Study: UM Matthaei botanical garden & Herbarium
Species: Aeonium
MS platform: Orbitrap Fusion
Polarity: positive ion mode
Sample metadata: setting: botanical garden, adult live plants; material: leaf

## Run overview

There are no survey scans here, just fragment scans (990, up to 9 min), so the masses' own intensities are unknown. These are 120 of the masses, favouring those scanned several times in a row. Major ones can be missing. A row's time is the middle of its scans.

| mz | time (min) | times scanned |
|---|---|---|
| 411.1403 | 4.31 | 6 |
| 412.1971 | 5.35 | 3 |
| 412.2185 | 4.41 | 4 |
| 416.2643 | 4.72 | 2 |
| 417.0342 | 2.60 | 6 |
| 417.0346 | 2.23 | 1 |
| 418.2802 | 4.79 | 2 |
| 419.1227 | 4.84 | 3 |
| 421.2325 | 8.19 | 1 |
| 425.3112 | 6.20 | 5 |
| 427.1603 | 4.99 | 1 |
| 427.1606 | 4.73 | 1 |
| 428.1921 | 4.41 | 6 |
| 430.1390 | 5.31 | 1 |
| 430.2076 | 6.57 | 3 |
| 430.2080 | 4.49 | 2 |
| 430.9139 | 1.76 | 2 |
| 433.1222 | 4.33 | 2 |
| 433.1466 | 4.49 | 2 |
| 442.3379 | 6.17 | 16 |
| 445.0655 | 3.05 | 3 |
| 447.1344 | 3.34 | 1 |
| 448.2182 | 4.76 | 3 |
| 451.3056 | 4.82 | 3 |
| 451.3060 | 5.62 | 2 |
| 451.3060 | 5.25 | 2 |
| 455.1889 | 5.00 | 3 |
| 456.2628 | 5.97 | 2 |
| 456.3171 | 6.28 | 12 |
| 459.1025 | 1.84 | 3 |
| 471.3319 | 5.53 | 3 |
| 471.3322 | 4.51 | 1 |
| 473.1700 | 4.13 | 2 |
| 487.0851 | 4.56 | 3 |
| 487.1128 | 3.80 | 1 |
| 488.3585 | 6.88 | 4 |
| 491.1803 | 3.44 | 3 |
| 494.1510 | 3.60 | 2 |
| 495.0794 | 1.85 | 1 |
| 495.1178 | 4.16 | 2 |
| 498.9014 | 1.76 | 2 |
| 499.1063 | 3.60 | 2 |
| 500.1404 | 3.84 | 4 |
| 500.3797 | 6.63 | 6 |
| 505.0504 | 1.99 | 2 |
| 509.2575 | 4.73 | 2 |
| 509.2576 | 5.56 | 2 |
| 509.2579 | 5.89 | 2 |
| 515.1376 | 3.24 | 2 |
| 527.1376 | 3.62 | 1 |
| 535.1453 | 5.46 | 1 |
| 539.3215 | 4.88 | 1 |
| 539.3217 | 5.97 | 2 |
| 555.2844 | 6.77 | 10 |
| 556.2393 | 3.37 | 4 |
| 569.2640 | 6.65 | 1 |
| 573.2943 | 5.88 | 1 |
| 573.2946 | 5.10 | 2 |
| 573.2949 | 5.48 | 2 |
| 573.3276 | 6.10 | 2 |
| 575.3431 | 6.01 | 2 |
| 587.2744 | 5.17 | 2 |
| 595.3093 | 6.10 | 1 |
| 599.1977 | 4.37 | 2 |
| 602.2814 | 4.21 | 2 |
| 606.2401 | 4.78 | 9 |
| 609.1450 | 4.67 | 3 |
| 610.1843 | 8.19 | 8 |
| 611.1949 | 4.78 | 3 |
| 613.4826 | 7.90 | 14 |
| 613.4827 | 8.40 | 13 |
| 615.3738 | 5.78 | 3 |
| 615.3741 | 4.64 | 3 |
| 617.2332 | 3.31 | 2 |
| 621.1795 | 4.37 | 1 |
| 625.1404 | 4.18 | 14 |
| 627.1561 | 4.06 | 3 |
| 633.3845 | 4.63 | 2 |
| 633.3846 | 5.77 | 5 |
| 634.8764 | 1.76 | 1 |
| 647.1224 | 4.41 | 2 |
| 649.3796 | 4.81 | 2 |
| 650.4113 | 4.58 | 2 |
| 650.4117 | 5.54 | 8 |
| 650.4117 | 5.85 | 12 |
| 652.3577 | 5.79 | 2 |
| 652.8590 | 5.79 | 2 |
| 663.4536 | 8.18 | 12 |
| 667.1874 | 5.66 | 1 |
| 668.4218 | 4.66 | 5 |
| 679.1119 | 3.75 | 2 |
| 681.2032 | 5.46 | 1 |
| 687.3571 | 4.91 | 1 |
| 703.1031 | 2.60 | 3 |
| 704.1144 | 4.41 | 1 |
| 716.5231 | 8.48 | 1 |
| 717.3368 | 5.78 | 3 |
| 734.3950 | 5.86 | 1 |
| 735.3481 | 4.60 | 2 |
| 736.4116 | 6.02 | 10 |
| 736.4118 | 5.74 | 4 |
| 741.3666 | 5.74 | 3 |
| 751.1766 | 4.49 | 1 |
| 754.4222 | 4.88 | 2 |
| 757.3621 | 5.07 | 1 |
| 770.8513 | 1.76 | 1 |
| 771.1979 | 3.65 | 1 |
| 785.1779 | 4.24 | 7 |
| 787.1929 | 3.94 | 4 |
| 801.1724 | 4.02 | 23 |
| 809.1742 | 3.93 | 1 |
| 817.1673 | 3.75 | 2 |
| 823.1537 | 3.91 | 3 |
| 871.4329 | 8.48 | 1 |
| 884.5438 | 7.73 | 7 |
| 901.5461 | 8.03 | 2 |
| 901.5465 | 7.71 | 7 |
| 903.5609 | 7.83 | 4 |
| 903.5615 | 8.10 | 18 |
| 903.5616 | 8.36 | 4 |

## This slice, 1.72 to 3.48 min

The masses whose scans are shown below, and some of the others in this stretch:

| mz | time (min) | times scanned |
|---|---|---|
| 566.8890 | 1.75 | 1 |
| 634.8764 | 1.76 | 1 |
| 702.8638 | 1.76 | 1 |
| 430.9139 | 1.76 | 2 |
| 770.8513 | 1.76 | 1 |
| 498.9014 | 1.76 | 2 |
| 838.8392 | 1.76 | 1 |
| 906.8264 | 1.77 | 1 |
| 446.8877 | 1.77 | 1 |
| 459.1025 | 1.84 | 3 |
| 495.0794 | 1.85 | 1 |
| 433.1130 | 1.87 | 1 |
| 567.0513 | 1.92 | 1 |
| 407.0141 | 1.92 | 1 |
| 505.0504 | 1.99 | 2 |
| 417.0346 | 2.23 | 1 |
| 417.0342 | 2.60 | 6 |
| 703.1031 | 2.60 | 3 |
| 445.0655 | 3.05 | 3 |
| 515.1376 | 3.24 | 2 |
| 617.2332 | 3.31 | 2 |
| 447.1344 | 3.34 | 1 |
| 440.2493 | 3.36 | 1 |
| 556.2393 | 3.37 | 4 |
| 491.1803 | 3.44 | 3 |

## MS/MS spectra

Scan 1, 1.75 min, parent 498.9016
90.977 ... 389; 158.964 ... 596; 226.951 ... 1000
Reads as salt cluster ion.

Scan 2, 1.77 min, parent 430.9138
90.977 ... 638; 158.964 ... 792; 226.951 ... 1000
Reads as salt cluster ion.

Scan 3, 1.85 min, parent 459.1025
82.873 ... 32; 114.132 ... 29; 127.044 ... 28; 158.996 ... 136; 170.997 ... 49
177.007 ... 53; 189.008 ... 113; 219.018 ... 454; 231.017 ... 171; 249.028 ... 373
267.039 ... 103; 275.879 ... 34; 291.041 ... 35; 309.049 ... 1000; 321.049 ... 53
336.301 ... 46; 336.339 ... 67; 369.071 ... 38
Candidate ion formulas, none certain: C17H25NaO11P+, score 0.39. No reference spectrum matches.

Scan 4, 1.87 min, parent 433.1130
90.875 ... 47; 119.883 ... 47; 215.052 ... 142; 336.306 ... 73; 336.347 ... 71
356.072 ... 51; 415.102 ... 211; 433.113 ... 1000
Tentative composition C21H21O10+.

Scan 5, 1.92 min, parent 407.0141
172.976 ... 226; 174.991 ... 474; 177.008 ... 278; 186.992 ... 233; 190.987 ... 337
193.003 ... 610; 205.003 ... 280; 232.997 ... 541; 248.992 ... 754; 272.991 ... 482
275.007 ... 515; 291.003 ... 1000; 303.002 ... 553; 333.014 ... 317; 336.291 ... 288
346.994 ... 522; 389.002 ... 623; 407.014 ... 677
Tentative composition C16H13ClNaO9+.
Fragment ions: m/z 407.014 C16H13ClNaO9+ precursor; m/z 389.002 C16H11ClNaO8+ loss of H2O; m/z 346.994 C14H9ClNaO7+ loss of C2H4O2; m/z 333.014 C14H11ClNaO6+ loss of C2H2O3; m/z 303.002 C13H9ClNaO5+; m/z 291.003 C12H9ClNaO5+; m/z 248.992 C10H7ClNaO4+; m/z 232.997 C10H7ClNaO3+; m/z 205.003 C9H7ClNaO2+; m/z 193.003 C8H7ClNaO2+; m/z 190.987 C8H5ClNaO2+; m/z 186.992 C9H5ClNaO+; m/z 177.008 C8H7ClNaO+

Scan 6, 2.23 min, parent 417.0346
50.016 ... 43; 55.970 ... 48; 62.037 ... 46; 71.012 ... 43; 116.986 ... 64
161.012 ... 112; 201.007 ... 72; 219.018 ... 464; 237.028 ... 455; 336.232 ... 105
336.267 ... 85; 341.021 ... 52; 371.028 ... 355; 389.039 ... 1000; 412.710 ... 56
Reads as metal adduct ion.

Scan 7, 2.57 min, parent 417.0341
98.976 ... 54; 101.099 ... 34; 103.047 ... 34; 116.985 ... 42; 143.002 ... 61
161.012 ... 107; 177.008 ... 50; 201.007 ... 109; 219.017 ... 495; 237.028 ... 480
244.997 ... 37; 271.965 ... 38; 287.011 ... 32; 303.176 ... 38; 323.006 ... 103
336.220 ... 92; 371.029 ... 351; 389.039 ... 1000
Reads as metal adduct ion.

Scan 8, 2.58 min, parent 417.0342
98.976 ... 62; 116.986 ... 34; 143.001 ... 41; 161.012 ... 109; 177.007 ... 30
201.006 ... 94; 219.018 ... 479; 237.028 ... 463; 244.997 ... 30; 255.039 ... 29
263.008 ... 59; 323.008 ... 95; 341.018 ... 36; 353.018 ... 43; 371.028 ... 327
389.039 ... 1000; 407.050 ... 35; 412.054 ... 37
Reads as metal adduct ion.

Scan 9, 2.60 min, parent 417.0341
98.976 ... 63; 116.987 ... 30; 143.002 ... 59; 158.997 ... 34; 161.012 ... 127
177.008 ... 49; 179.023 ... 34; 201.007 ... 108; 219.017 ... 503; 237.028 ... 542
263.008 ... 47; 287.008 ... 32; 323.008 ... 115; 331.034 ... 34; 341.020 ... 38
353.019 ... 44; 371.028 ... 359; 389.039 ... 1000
Reads as metal adduct ion.

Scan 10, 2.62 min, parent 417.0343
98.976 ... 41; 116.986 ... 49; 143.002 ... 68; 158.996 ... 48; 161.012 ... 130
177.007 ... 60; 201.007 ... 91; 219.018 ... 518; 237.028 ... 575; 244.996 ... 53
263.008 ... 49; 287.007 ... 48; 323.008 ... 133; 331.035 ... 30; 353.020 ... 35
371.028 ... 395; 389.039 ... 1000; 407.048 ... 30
Reads as metal adduct ion.

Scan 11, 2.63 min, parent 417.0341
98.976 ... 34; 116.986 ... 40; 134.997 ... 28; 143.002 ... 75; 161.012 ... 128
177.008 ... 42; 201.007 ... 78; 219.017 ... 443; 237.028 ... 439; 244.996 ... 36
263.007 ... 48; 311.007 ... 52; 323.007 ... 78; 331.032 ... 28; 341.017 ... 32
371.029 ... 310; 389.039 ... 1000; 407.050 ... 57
Reads as metal adduct ion.

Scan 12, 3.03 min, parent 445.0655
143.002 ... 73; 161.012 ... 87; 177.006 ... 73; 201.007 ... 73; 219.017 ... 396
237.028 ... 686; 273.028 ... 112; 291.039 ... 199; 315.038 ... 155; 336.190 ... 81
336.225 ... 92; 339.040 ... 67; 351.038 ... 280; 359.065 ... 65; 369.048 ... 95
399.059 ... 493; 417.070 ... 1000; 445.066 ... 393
Reads as metal adduct ion.

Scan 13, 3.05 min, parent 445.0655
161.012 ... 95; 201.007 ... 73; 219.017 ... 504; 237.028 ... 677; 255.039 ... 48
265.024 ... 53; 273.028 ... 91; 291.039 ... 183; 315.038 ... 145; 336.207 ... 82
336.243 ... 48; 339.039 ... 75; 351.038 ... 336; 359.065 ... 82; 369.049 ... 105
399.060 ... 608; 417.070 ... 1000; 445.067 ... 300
Reads as metal adduct ion.

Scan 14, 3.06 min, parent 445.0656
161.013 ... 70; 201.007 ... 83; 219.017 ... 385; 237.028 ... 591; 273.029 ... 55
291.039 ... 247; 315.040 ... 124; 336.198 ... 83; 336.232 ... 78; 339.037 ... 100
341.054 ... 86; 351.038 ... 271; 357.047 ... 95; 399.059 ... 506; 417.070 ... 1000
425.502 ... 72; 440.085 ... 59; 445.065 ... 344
Reads as metal adduct ion.

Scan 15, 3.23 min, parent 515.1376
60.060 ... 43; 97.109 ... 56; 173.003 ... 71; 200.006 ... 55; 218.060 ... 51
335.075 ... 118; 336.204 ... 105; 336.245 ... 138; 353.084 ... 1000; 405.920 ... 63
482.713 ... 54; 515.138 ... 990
Tentatively 6-O-Vanilloylsucrose, COc1cc(C(=O)OCC2OC(OC3(CO)OC(CO)C(O)C3O)C(O)C(O)C2O)ccc1O or a related isomer (C20H28O14, [M+Na]+).
Fragment ions: m/z 515.138 C20H28NaO14+ precursor; m/z 353.084 C14H18NaO9+; m/z 335.075 C14H16NaO8+

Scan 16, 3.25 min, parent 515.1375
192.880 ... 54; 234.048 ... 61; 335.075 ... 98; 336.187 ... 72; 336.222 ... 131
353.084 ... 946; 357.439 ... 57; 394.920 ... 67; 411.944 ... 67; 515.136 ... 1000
Tentatively 6-O-Vanilloylsucrose, COc1cc(C(=O)OCC2OC(OC3(CO)OC(CO)C(O)C3O)C(O)C(O)C2O)ccc1O or a related isomer (C20H28O14, [M+Na]+).
Fragment ions: m/z 515.136 C20H28NaO14+ precursor; m/z 353.084 C14H18NaO9+; m/z 335.075 C14H16NaO8+

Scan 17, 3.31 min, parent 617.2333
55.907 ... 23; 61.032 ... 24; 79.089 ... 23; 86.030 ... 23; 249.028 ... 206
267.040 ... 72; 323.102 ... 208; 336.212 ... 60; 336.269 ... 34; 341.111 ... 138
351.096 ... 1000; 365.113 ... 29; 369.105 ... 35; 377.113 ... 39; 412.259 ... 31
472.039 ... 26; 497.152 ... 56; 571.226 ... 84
Candidate ion formulas, none certain: C30H37N2O12+, score 0.46. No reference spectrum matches.

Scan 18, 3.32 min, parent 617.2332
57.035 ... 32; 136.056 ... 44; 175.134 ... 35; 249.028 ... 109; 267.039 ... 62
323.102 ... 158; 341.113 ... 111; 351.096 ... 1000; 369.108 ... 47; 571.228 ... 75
Candidate ion formulas, none certain: C21H47O16P2+, score 0.10. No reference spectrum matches.

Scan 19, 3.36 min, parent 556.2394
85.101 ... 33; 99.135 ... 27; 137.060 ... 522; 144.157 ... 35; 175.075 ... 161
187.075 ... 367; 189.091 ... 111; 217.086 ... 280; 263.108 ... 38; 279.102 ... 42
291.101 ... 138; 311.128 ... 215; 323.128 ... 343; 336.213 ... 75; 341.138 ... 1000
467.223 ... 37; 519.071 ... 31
Ion formula C26H38NO12+; adduct and structure open. Class: Lignan glycosides.
Fragment ions: m/z 291.101 C19H15O3+; m/z 279.102 C18H15O3+; m/z 217.086 C13H13O3+; m/z 189.091 C12H13O2+; m/z 187.075 C12H11O2+; m/z 175.075 C11H11O2+; m/z 137.060 C8H9O2+

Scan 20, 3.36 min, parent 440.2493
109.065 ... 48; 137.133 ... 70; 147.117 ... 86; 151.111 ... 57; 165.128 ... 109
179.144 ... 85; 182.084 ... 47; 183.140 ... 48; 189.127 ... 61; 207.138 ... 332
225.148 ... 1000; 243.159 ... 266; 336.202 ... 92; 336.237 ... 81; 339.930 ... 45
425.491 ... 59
Tentative composition C19H38NO10+.
Fragment ions: m/z 336.237 C16H34NO6+; m/z 336.202 C15H30NO7+; m/z 243.159 C13H23O4+; m/z 225.148 C13H21O3+; m/z 207.138 C13H19O2+; m/z 189.127 C13H17O+; m/z 179.144 C12H19O+; m/z 165.128 C11H17O+; m/z 151.111 C10H15O+; m/z 147.117 C11H15+; m/z 137.133 C10H17+; m/z 109.065 C7H9O+

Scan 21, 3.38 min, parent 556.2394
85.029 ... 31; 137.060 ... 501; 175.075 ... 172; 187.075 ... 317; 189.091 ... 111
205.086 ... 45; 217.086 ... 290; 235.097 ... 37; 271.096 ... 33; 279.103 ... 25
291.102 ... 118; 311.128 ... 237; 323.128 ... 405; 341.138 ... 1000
Ion formula C26H38NO12+; adduct and structure open. Much of the strong signal is not assigned to this ion.

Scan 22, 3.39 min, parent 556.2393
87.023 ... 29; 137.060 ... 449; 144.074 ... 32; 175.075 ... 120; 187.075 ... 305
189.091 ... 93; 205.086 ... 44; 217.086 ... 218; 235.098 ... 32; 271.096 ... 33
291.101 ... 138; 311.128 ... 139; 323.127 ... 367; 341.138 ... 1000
Ion formula C26H38NO12+; adduct and structure open. Much of the strong signal is not assigned to this ion.

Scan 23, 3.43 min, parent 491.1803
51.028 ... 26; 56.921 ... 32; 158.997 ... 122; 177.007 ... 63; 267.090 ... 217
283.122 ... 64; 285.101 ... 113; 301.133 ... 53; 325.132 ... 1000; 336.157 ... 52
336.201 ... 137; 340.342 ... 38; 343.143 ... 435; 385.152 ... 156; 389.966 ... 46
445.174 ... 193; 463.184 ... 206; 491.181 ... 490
Precursor loses CH2O2 to 445.174. Candidate ion formulas, none certain: C19H31N4O9S+, score 0.19. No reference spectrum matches.

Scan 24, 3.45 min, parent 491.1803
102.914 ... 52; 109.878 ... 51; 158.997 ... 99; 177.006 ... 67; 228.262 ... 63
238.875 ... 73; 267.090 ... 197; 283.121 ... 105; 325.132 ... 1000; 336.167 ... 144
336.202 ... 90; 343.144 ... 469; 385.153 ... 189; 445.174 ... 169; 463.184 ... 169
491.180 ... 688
Precursor loses CH2O2 to 445.174. Candidate ion formulas, none certain: C19H31N4O9S+, score 0.14. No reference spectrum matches.

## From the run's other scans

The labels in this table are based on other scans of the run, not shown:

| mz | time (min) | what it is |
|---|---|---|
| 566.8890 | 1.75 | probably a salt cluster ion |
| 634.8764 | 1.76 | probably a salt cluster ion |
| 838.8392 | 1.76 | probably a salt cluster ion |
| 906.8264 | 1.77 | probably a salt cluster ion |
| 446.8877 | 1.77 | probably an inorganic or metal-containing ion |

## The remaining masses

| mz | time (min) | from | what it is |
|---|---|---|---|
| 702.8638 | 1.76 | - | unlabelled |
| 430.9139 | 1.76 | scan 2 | probably a salt cluster ion |
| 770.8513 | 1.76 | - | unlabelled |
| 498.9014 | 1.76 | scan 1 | probably a salt cluster ion |
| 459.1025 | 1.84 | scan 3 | unlabelled |
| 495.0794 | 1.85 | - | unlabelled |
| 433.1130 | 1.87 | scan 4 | tentatively C21H21O10+ |
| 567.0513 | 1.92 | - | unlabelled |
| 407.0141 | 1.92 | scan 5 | tentatively C16H13ClNaO9+ |
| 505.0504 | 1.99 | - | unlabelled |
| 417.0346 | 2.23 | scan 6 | probably a metal adduct ion |
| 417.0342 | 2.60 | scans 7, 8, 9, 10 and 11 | probably a metal adduct ion |
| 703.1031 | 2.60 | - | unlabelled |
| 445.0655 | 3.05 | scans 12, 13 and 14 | probably a metal adduct ion |
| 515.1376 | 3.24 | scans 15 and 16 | tentatively 6-O-Vanilloylsucrose or an isomer, C20H28O14 [M+Na]+ |
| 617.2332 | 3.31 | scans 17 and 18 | unlabelled |
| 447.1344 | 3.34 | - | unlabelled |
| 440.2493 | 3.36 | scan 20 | tentatively C19H38NO10+ |
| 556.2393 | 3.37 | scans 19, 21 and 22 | C26H38NO12+ |
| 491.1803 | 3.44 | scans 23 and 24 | unlabelled |